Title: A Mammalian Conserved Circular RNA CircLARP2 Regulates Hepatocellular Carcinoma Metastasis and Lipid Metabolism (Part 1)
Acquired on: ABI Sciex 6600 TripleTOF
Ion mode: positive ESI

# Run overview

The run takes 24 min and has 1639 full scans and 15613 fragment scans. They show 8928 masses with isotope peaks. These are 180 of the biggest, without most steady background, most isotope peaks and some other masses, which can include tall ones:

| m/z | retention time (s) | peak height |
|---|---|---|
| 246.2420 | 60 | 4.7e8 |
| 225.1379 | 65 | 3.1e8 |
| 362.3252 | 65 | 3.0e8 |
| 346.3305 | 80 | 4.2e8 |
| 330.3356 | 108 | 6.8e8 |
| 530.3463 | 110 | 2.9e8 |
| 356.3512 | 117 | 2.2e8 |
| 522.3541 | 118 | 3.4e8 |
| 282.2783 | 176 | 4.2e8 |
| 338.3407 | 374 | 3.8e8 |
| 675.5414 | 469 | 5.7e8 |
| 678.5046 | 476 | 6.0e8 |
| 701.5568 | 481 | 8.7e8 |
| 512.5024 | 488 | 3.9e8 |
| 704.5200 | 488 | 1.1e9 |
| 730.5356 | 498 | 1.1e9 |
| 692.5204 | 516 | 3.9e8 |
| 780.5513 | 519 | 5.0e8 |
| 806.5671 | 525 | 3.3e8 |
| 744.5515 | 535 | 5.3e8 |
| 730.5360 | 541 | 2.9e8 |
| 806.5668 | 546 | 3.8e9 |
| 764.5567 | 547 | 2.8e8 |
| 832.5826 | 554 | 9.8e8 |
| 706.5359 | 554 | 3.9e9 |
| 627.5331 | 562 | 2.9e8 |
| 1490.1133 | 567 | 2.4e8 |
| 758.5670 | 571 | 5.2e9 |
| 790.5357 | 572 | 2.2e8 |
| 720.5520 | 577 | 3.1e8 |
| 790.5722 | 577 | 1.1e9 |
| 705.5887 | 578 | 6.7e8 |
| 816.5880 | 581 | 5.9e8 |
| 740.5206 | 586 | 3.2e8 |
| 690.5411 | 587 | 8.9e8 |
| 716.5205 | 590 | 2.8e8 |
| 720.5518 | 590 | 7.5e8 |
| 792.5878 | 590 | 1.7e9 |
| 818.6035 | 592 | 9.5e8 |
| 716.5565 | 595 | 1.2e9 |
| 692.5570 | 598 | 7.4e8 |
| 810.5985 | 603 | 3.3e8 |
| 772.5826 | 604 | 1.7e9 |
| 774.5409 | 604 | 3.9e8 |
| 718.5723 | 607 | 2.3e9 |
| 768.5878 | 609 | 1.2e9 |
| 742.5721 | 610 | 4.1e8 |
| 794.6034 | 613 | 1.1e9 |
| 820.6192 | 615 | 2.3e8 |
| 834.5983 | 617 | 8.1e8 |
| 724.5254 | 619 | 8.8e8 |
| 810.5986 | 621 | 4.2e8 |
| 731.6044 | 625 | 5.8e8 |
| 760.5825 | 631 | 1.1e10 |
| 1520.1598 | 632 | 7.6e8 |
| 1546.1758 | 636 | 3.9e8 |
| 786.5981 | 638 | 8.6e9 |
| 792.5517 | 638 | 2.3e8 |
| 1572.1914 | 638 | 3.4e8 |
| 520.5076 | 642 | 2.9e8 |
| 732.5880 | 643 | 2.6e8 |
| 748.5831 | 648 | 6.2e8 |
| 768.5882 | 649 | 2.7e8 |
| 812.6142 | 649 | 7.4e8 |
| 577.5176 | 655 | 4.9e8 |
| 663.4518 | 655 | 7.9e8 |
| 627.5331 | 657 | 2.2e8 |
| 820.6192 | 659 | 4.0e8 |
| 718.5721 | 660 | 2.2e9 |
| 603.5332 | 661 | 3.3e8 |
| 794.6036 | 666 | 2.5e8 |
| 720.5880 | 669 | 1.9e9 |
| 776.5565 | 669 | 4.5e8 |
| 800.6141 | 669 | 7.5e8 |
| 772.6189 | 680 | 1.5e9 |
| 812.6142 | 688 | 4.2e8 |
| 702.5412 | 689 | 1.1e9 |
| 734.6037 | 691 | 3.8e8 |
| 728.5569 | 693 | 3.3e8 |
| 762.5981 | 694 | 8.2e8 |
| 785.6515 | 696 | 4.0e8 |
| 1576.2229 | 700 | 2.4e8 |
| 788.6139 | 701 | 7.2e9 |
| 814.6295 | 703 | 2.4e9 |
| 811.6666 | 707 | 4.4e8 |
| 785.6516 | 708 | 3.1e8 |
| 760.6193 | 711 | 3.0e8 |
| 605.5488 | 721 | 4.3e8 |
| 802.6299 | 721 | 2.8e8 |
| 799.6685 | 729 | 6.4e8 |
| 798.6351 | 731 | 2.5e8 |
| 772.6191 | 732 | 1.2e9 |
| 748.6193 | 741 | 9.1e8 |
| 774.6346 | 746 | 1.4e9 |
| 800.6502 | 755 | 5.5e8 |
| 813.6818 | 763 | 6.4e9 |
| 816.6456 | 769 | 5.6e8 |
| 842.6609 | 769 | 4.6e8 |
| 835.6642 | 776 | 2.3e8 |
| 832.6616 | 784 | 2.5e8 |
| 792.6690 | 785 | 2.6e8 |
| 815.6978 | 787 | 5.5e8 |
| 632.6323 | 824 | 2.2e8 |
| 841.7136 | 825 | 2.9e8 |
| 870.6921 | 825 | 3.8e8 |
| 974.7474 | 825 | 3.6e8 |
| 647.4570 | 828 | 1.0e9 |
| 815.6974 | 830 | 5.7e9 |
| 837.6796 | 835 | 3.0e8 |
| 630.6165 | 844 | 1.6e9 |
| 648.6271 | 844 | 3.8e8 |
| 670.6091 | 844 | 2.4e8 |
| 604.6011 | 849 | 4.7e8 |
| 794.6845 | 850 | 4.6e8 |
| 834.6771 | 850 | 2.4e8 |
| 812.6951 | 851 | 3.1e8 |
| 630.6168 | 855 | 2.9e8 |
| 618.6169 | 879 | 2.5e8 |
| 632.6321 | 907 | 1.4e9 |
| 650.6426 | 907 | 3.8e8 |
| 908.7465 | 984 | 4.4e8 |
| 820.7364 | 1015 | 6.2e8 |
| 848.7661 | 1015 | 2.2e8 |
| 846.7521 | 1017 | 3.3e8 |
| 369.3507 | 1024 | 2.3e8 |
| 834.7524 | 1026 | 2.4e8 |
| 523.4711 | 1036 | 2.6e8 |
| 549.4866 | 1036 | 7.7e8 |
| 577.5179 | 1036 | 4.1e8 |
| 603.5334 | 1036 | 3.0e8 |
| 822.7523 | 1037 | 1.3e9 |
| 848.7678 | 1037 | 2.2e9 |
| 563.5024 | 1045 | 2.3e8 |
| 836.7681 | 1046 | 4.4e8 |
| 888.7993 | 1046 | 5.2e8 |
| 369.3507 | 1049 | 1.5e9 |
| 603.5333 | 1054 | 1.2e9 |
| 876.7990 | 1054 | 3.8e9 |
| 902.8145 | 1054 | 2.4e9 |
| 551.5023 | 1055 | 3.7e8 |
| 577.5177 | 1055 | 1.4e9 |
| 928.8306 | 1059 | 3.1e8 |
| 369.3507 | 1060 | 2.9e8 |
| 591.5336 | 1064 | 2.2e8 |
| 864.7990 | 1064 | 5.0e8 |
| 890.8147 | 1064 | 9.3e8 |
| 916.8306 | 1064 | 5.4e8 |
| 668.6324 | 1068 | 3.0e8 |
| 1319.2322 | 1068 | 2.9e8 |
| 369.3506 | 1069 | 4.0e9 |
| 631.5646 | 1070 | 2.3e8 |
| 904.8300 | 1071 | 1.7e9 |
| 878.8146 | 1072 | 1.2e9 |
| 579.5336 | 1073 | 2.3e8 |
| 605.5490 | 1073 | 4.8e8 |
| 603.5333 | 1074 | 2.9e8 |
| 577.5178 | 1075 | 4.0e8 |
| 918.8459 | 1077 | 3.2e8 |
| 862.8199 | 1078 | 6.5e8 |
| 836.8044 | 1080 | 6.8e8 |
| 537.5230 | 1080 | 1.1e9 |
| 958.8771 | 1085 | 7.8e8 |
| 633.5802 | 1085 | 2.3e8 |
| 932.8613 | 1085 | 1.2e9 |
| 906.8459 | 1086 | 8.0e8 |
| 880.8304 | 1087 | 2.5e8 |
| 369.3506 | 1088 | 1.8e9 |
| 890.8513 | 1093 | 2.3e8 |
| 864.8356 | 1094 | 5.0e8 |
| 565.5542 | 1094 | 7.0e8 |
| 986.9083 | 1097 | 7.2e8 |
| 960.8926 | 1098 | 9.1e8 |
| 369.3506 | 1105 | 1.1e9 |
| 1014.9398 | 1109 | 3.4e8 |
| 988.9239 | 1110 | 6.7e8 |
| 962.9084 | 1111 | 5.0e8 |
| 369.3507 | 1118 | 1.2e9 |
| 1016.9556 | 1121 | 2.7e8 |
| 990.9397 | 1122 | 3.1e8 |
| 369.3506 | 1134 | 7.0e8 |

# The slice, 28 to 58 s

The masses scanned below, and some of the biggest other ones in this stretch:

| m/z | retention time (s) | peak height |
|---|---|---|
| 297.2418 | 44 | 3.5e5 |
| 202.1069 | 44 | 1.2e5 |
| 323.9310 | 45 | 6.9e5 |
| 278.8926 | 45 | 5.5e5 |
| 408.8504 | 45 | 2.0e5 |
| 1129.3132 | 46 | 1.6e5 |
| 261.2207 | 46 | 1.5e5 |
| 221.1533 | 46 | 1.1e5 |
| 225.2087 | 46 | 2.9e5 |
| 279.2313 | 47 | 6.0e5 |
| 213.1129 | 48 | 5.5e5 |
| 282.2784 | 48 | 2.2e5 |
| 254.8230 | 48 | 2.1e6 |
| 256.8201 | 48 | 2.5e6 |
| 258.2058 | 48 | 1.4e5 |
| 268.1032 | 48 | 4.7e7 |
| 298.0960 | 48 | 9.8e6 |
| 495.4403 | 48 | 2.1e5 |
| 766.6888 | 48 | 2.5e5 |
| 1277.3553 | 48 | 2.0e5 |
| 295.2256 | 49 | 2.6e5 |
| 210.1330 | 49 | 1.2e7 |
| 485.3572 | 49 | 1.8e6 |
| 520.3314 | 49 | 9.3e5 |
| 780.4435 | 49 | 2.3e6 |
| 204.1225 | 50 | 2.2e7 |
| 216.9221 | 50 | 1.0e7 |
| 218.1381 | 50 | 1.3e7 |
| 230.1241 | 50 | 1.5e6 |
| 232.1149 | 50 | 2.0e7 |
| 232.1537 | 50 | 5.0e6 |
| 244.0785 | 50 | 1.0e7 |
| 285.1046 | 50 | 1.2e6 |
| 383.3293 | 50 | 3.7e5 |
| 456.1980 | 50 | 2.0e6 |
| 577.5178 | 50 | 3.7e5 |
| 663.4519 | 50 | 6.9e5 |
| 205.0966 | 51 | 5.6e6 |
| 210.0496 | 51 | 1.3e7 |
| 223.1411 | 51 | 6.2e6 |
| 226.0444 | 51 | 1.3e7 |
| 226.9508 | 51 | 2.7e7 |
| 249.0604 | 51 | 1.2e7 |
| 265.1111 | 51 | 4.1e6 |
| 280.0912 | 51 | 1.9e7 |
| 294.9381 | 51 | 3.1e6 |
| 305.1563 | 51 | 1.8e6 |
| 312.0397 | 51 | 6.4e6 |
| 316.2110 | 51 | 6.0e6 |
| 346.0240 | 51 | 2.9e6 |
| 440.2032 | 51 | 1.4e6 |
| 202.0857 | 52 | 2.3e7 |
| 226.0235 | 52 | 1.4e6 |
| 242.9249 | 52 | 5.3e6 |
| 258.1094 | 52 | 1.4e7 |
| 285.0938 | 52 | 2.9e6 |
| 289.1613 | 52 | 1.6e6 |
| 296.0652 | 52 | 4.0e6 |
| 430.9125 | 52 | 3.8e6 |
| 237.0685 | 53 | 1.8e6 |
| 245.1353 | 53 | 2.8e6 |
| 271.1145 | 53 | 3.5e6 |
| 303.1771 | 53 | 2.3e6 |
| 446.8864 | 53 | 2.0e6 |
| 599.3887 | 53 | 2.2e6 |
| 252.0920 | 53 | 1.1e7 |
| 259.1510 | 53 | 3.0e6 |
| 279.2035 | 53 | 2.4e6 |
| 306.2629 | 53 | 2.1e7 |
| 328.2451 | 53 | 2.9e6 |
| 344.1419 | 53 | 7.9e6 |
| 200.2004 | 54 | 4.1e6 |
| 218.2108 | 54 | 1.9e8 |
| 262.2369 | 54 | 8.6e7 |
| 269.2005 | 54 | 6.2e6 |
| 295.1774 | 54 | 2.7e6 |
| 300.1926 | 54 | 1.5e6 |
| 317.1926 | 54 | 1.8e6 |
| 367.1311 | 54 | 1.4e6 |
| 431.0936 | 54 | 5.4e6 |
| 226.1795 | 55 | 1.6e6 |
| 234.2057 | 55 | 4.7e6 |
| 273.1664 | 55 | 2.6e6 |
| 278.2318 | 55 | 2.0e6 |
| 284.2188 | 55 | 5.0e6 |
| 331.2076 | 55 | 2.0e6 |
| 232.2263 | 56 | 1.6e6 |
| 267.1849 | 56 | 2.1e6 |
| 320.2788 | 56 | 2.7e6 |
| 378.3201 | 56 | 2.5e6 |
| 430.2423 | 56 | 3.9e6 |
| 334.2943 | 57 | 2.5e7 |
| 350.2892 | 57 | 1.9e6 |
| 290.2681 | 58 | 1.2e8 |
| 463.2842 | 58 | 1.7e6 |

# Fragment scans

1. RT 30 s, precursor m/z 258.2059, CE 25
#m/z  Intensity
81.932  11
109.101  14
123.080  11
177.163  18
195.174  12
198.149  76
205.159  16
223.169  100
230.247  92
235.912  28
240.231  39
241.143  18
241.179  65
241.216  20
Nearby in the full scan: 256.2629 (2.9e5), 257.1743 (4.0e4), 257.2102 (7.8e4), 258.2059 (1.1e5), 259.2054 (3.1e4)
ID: Ion formula C14H28NO3+; adduct and structure open.

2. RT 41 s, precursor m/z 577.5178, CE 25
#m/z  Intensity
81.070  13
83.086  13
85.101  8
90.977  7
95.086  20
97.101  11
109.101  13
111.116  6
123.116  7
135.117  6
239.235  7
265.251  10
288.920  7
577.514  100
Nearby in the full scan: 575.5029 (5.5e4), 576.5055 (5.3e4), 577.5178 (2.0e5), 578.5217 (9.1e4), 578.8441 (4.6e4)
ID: Fragments with one fitting formula: 109.101 C8H13+, 97.101 C7H13+, 95.086 C7H11+, 83.086 C6H11+, 81.070 C6H9+. Ranked ion formulas (unconfirmed): C37H69O4+ 0.83. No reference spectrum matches.

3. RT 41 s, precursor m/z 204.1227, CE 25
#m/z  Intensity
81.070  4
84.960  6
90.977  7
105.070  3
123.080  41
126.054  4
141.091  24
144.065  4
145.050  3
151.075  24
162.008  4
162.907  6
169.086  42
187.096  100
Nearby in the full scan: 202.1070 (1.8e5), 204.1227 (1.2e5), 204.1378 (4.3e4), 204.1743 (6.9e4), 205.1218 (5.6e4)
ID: Peaks explained: 187.096 C9H15O4+, 169.086 C9H13O3+, 141.091 C8H13O2+, 123.080 C8H11O+. Ion formula C9H18NO4+; adduct and structure open.

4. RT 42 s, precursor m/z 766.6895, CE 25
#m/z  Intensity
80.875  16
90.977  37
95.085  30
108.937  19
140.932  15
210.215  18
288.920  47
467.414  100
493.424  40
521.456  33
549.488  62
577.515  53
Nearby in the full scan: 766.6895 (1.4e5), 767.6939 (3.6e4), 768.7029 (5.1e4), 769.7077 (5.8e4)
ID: Ion formula C47H92NO6+; adduct and structure open. A better scan would help confirm this.

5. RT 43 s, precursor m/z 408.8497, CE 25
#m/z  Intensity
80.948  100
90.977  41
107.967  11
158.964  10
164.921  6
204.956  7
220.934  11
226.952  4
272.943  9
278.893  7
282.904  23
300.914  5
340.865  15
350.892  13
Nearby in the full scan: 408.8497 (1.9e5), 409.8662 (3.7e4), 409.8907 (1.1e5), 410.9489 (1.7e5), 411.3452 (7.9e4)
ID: Likely inorganic or metal-containing ion.

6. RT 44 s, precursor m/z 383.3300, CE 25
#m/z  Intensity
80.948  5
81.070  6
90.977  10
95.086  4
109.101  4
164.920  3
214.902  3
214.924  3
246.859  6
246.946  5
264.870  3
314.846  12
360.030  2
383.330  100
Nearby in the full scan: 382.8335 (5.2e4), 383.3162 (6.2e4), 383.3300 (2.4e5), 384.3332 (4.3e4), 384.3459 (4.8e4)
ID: Tentative composition C27H43O+. The call may need more than this one scan.

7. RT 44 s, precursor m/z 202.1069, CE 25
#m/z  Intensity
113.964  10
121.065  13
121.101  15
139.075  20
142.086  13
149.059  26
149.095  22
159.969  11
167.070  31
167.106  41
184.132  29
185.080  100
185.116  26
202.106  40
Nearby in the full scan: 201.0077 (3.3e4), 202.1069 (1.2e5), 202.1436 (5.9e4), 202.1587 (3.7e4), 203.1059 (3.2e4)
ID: Assigned product ions: 185.080 C9H13O4+, 167.070 C9H11O3+. Ion formula C9H16NO4+; adduct and structure open.

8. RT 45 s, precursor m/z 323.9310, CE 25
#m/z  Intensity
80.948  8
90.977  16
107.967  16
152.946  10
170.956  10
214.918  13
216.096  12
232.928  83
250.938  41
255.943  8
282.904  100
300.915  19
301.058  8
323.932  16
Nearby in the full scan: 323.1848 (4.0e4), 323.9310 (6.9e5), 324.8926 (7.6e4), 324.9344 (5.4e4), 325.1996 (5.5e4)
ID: Likely inorganic or metal-containing ion.

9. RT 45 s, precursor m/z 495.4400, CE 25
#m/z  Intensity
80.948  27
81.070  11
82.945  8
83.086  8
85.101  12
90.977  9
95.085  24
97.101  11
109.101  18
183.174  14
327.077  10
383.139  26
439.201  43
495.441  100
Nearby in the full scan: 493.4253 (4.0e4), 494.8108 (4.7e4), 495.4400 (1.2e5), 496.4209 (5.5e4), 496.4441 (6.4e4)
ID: Tentative composition C31H59O4+. The call may need more than this one scan.

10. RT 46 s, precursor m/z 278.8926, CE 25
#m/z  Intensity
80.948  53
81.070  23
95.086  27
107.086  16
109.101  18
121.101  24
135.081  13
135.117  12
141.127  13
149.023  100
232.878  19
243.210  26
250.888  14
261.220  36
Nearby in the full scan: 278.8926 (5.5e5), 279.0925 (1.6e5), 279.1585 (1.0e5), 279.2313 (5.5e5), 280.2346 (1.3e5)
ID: Formula: undetermined. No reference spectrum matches. The spectrum may be mixed.

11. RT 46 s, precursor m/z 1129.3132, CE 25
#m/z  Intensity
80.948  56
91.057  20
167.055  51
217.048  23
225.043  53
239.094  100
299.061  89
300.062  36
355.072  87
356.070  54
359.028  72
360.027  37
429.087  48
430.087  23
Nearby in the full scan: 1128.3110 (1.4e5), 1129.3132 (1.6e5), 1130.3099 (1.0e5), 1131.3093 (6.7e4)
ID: Likely siloxane background ion.

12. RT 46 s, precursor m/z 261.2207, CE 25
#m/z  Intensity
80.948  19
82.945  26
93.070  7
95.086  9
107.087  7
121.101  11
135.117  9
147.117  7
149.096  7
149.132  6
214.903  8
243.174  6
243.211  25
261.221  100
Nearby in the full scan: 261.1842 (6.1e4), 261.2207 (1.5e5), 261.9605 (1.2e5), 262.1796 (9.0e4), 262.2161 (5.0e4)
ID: Mass differences fit H2O to 243.211. Fragments: 243.211 C18H27+, 135.117 C10H15+, 121.101 C9H13+, 95.086 C7H11+. Ion formula C18H29O+; adduct and structure open. Possibly formed in the source.

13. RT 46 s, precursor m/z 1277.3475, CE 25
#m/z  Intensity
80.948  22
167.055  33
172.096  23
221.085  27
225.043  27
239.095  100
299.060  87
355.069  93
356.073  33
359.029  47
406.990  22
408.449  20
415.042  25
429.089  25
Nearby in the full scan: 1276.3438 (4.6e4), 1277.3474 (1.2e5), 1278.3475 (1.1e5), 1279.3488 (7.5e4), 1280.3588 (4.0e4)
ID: Likely siloxane background ion.

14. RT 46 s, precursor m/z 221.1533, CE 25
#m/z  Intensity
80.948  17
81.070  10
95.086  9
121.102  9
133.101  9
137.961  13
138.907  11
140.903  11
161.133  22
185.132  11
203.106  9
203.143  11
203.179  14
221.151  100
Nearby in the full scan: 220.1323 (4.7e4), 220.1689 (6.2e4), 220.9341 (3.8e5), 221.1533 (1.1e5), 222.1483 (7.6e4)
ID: Mass differences fit H2O to 203.143, 2 H2O to 185.132, C2H4O2 to 161.133. Fragments with one fitting formula: 161.133 C12H17+, 133.101 C10H13+, 121.102 C9H13+, 95.086 C7H11+, 81.070 C6H9+. Formula: undetermined. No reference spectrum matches. The spectrum may be mixed.

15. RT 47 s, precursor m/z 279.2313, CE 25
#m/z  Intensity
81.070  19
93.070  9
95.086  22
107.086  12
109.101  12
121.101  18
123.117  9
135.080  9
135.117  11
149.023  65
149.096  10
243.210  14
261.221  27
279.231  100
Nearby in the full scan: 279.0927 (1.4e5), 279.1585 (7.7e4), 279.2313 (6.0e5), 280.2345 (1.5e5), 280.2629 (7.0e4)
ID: Mass differences fit H2O to 261.221, 2 H2O to 243.210. Ion formula C18H31O2+; adduct and structure open.

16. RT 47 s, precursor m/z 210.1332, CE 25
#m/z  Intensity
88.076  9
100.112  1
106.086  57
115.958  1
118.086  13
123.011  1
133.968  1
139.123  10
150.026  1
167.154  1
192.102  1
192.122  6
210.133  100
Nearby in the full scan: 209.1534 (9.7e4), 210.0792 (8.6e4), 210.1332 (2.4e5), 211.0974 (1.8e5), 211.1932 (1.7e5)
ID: Fragments: 118.086 C5H12NO2+, 106.086 C4H12NO2+, 88.076 C4H10NO+. [M+H]+ of C8H19NO5, probably bis-tris, OCCN(CCO)C(CO)(CO)CO. Likely class: Organonitrogen compounds. The spectrum may be mixed.
Ranked candidates for C8H19NO5 [M+H]+: bis-tris, OCCN(CCO)C(CO)(CO)CO, p=85%; not listed, p=15%

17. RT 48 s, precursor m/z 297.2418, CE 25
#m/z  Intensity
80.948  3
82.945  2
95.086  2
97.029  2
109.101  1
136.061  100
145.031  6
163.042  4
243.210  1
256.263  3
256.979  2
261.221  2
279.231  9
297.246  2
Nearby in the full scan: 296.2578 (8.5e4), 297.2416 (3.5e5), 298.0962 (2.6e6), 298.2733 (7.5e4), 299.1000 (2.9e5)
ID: Ion formula C18H33O3+; adduct and structure open. A better scan would help confirm this. Much of the strong signal is not assigned to this ion.

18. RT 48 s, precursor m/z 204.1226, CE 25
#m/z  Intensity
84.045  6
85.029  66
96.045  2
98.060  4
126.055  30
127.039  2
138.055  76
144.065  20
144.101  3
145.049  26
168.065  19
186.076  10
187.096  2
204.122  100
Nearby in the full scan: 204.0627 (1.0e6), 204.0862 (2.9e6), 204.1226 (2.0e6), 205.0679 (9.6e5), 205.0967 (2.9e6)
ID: Ion formula C9H18NO4+; adduct and structure open.
Ranked candidates for C9H19NO5 [M+H-H2O]+: 3,4,5,6-tetrahydroxy-2-(propan-2-ylamino)hexanal, CC(C)NC(C=O)C(O)C(O)C(O)CO, p=6%; 6-(hydroxymethyl)-3-(propan-2-ylamino)oxane-2,4,5-triol, CC(C)NC1C(O)OC(CO)C(O)C1O, p=6%; not listed, p=88%

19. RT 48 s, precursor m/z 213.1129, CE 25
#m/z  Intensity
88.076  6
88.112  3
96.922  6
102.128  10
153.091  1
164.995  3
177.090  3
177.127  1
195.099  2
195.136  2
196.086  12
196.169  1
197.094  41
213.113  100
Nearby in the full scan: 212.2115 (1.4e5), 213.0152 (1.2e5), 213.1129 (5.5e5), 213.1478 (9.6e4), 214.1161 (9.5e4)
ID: Mass differences fit NH3 to 196.086. C12H13N4+; most likely C12H12N4 as [M+H]+. No structure assigned.
Ranked candidates for C12H12N4 [M+H]+: carbazole-3,6,9-triamine, Nc1ccc2c(c1)c1cc(N)ccc1n2N, p=12%; carbazole-2,7,9-triamine, Nc1ccc2c3ccc(N)cc3n(N)c2c1, p=10%; 5,10-dihydrophenazine-2,8-diamine, Nc1ccc2c(c1)Nc1cc(N)ccc1N2, p=5%; biphenylene-2,3,6,7-tetramine, Nc1cc2c(cc1N)-c1cc(N)c(N)cc1-2, p=5%; not listed, p=68%

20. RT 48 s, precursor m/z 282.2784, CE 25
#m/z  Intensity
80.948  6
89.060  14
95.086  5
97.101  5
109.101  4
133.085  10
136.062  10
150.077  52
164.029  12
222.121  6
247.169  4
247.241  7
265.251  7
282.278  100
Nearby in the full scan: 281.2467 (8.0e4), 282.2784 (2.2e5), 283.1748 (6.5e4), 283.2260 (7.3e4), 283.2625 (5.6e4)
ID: Mass differences fit H2O + NH3 to 247.241. Ion formula C18H36NO+; adduct and structure open. A better scan would help confirm this.

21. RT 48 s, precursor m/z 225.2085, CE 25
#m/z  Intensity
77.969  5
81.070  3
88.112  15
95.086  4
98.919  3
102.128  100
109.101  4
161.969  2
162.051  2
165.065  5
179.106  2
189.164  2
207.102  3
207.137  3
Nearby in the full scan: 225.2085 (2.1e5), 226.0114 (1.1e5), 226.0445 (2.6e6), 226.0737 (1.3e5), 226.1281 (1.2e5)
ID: Fragments with one fitting formula: 102.128 C6H16N+, 88.112 C5H14N+. Formula: undetermined. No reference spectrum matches.

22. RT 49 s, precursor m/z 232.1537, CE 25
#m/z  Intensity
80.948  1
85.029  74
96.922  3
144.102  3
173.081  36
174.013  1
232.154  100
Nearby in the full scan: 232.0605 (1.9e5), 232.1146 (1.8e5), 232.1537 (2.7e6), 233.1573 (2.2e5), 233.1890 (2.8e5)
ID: Assigned product ions: 173.081 C8H13O4+, 85.029 C4H5O2+. CAR 4:0, C11H21NO4, [M+H]+; acylcarnitine by its class-specific fragments.

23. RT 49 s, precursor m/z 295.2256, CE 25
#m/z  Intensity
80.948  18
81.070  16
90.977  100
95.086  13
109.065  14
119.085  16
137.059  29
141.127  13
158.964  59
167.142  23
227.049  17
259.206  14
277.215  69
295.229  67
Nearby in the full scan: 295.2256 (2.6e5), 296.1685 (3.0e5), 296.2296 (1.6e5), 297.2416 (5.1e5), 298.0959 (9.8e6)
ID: Mass differences fit H2O to 277.215, 2 H2O to 259.206. Fragments with one fitting formula: 141.127 C9H17O+, 119.085 C9H11+, 109.065 C7H9O+, 95.086 C7H11+, 81.070 C6H9+. Formula: undetermined. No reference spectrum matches.

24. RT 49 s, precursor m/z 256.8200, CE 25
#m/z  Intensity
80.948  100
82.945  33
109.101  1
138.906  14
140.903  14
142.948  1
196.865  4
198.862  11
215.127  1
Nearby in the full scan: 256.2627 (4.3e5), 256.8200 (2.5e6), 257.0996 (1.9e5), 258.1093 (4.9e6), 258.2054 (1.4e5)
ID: Likely inorganic or metal-containing ion.

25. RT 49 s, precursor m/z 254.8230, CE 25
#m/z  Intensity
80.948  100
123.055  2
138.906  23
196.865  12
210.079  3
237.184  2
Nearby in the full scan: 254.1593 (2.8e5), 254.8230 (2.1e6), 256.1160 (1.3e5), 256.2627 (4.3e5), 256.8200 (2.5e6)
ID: Likely salt cluster ion: Cl4Na5+.

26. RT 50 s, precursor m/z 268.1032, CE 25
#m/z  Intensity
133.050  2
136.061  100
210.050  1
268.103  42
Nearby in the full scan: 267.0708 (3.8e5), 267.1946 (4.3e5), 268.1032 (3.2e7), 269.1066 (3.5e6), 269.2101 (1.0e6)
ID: Mass differences fit C5H8O4 to 136.061. Tentatively Adenosine, Nc1ncnc2c1ncn2C1OC(CO)C(O)C1O or a related isomer (C10H13N5O4, [M+H]+).
Ranked candidates for C10H13N5O4 [M+H]+: Adenosine, Nc1ncnc2c1ncn2C1OC(CO)C(O)C1O, p=27%; 2-(hydroxymethyl)-5-(2-imino-1H-purin-9-yl)oxolane-3,4-diol, N=c1nc2c(c[nH]1)ncn2C1OC(CO)C(O)C1O, p=5%; 2-(6-aminopurin-9-yl)-5-methoxyoxolane-3,4-diol, COC1OC(n2cnc3c(N)ncnc32)C(O)C1O, p=5%; not listed, p=63%

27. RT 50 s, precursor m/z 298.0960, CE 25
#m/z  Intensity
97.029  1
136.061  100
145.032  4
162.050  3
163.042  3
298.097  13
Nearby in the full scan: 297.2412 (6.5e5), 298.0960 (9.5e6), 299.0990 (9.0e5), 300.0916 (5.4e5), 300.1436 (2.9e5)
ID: 5'-methylthioadenosine, CSCC1OC(n2cnc3c(N)ncnc32)C(O)C1O; C11H15N5O3S, [M+H]+. No standard was run.
Ranked candidates for C11H15N5O3S [M+H]+: 5'-methylthioadenosine, CSCC1OC(n2cnc3c(N)ncnc32)C(O)C1O, p=96%; not listed, p=4%

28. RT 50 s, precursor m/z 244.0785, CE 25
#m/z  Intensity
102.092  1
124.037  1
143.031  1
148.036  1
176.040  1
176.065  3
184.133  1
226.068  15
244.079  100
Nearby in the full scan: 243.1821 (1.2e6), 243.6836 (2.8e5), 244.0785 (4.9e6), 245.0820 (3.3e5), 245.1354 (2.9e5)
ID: Assigned ions: 226.068 C8H13NNaO5+, 143.031 C4H8NaO4+. C8H15NNaO6+; most likely C8H15NO6 as [M+Na]+. No structure assigned.

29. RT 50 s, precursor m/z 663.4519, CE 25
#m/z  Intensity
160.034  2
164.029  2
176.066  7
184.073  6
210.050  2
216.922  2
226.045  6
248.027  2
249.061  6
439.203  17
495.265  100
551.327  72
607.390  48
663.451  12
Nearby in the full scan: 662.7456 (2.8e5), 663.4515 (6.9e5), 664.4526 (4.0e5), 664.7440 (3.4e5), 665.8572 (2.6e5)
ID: Assigned ions: 551.327 C34H48O4P+, 495.265 C30H40O4P+. Putatively Tris(2,4-di-tert-butylphenyl)phosphate (C42H63O4P, [M+H]+): CC(C)(C)c1ccc(OP(=O)(Oc2ccc(C(C)(C)C)cc2C(C)(C)C)Oc2ccc(C(C)(C)C)cc2C(C)(C)C)c(C(C)(C)C)c1

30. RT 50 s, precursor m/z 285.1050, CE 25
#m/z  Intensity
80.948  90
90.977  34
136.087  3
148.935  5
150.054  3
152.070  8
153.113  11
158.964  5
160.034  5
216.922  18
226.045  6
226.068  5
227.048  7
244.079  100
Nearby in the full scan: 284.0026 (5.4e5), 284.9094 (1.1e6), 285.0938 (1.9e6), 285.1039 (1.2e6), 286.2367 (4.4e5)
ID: Ion formula C10H18N2NaO6+; adduct and structure open. This ion alone may not settle the call. The spectrum may be mixed.

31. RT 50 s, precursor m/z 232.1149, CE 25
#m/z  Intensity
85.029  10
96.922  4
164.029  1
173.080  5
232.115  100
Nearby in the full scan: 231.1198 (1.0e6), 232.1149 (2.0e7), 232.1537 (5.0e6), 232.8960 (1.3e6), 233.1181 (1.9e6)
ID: Comes out with scan 16, and together they fit one molecule, C8H19NO5, as [M+H]+ there and [M+Na]+ here. [M+Na]+ of C8H19NO5, probably bis-tris, OCCN(CCO)C(CO)(CO)CO. This ion alone may not settle the call.

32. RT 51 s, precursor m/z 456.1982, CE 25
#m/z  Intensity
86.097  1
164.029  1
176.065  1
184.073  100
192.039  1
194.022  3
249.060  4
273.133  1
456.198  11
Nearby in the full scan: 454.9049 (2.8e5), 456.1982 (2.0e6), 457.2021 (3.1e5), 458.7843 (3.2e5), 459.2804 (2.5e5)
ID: Tentative composition C18H35NO10P+. Likely class: Glycerophospholipids.

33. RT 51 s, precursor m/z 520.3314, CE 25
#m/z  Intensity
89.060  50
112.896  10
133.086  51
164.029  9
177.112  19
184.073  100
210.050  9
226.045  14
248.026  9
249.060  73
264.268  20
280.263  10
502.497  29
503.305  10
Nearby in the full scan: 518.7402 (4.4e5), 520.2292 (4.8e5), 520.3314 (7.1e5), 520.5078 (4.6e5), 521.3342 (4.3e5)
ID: Fragments with one fitting formula: 133.086 C6H13O3+, 89.060 C4H9O2+. Often a marker: 133.086 (polyethylene glycol unit), 89.060 (polyethylene glycol unit); isomers are possible. Formula: undetermined. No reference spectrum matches. The spectrum may be mixed.

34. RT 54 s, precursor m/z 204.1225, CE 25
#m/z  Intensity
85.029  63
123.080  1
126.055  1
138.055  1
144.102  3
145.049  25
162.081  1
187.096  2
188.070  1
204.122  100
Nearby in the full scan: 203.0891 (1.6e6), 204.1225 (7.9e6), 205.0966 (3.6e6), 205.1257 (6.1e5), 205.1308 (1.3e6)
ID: Acetylcarnitine, CC(=O)OC(CC(=O)O)C[N+](C)(C)C; C9H18NO4, [M]+. No standard was run.
Ranked candidates for C9H18NO4 [M]+: Acetylcarnitine, CC(=O)OC(CC(=O)O)C[N+](C)(C)C, p=97%; not listed, p=3%

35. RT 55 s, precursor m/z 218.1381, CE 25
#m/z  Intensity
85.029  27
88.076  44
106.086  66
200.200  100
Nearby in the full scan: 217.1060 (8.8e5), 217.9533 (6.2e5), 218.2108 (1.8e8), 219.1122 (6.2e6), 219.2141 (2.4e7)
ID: Ion formula C10H20NO4+; adduct and structure open. A better scan would help confirm this. The spectrum may be mixed.

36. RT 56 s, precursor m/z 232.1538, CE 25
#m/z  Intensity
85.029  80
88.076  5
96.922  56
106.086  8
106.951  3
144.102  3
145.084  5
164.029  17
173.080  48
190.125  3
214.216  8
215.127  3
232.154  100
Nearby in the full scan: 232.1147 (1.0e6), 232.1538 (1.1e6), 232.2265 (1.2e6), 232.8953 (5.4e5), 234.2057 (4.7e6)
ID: Peaks explained: 173.080 C8H13O4+, 85.029 C4H5O2+. Ion formula C11H22NO4+; adduct and structure open.

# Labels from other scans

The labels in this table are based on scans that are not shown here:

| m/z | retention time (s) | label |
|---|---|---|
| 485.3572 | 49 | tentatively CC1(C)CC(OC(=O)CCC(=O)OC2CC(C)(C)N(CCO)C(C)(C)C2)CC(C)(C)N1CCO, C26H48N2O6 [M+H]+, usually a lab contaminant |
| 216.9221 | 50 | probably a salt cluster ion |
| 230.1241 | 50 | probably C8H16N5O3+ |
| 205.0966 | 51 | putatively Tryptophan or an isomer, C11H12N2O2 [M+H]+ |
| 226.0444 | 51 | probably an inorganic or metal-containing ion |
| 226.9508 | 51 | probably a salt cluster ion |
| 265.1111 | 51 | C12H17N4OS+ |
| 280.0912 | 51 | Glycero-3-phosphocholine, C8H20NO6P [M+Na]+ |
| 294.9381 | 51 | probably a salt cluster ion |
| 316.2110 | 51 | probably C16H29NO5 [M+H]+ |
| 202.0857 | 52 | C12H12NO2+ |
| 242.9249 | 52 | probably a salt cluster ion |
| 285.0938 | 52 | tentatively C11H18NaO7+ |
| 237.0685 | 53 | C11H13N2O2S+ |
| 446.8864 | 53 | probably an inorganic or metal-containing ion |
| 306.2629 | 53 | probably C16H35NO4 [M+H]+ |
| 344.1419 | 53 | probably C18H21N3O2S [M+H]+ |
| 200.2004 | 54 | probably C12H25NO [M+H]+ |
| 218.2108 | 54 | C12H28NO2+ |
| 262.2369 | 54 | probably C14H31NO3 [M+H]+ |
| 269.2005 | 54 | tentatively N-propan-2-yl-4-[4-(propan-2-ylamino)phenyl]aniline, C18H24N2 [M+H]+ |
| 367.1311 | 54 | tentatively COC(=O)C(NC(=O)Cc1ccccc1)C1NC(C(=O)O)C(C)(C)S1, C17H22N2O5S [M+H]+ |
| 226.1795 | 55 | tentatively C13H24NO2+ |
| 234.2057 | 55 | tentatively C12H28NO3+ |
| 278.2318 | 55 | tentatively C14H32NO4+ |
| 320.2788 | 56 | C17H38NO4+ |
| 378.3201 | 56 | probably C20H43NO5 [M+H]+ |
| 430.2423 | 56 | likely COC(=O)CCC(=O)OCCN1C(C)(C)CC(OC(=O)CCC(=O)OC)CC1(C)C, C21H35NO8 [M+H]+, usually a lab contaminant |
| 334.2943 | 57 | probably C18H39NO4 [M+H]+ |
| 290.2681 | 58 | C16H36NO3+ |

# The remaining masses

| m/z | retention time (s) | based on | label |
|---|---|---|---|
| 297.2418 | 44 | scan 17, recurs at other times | probably C18H33O3+ (the spectrum may be mixed) (perhaps background, or a peak's tail) |
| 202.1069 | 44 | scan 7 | C9H16NO4+ |
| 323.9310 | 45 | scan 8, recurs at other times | probably an inorganic or metal-containing ion (perhaps background, or a peak's tail) |
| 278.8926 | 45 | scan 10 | unassigned |
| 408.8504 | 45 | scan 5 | probably an inorganic or metal-containing ion |
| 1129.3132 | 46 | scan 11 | probably a siloxane background ion |
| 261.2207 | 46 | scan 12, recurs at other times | C18H29O+ (perhaps background, or a peak's tail) |
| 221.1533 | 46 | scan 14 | unassigned |
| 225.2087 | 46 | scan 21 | unassigned |
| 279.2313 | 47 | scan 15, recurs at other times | C18H31O2+ (perhaps background, or a peak's tail) |
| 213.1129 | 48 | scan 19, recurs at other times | probably C12H12N4 [M+H]+ (perhaps background, or a peak's tail) |
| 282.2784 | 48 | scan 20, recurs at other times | probably C18H36NO+ (perhaps background, or a peak's tail) |
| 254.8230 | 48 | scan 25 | probably a salt cluster ion |
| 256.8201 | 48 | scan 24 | probably an inorganic or metal-containing ion |
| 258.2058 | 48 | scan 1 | C14H28NO3+ |
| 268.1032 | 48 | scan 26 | tentatively Adenosine or an isomer, C10H13N5O4 [M+H]+ |
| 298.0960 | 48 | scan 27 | 5'-methylthioadenosine, C11H15N5O3S [M+H]+ |
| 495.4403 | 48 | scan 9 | tentatively C31H59O4+ |
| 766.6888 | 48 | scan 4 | probably C47H92NO6+ |
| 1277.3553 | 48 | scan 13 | probably a siloxane background ion |
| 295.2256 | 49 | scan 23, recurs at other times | unassigned (perhaps background, or a peak's tail) |
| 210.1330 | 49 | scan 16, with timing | probably [M+H]+ of the molecule that gives 232.1149 (likely bis-tris), usually a lab contaminant |
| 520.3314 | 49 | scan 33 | unassigned |
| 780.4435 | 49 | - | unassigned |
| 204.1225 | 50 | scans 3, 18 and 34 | Acetylcarnitine, C9H18NO4 [M]+ |
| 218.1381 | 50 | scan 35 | probably C10H20NO4+ (the spectrum may be mixed) |
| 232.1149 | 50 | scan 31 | likely bis-tris, C8H19NO5 [M+Na]+, usually a lab contaminant |
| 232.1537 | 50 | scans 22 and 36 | CAR 4:0, C11H21NO4 [M+H]+ |
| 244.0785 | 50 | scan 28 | probably C8H15NO6 [M+Na]+ |
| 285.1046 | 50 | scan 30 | probably C10H18N2NaO6+ (the spectrum may be mixed) |
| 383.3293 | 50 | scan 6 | tentatively C27H43O+ |
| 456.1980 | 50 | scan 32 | tentatively C18H35NO10P+ |
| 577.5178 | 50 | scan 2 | unassigned |
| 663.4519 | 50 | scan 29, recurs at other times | putatively Tris(2,4-di-tert-butylphenyl)phosphate, C42H63O4P [M+H]+, usually a lab contaminant (perhaps background, or a peak's tail) |
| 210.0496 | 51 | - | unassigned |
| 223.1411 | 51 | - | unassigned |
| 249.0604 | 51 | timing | probably [M+2Na-H]+ of the molecule that gives 205.0966 (putatively Tryptophan or an isomer) |
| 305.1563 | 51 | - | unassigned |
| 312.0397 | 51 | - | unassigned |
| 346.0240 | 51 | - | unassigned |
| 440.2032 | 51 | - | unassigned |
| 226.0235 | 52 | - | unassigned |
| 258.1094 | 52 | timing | probably [M+H]+ of the molecule that gives 280.0912 (Glycero-3-phosphocholine) |
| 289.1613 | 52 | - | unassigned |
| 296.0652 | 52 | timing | probably [M+K]+ of the molecule that gives 280.0912 (Glycero-3-phosphocholine) |
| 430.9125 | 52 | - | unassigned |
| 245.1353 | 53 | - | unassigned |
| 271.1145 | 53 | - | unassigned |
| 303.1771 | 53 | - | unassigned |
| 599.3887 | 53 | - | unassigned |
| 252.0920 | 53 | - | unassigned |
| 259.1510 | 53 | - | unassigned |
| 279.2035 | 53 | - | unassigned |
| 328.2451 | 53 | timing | probably [M+Na]+ of the molecule that gives 306.2629 (C16H35NO4) |
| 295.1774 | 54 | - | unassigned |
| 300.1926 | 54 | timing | probably [M+K]+ of the molecule that gives 262.2369 (C14H31NO3) |
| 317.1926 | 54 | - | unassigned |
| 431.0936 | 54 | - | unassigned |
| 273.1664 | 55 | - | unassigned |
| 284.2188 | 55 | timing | probably [M+Na]+ of the molecule that gives 262.2369 (C14H31NO3) |
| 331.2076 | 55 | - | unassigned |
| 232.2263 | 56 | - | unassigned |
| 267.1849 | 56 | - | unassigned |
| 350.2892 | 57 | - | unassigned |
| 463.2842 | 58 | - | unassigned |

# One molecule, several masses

- At 50 s, 2 masses probably come from one molecule, likely bis-tris (C8H19NO5), usually a lab contaminant: 232.1149 [M+Na]+ and 210.1330 [M+H]+.
- At 51 s, 3 masses probably come from one molecule, Glycero-3-phosphocholine (C8H20NO6P): 280.0912 [M+Na]+, 258.1094 [M+H]+ and 296.0652 [M+K]+.
- At 51 s, 2 masses probably come from one molecule, putatively Tryptophan or an isomer (C11H12N2O2): 205.0966 [M+H]+ and 249.0604 [M+2Na-H]+.
- At 53 s, 2 masses probably come from one molecule, C16H35NO4: 306.2629 [M+H]+ and 328.2451 [M+Na]+.
- At 54 s, 3 masses probably come from one molecule, C14H31NO3: 262.2369 [M+H]+, 284.2188 [M+Na]+ and 300.1926 [M+K]+.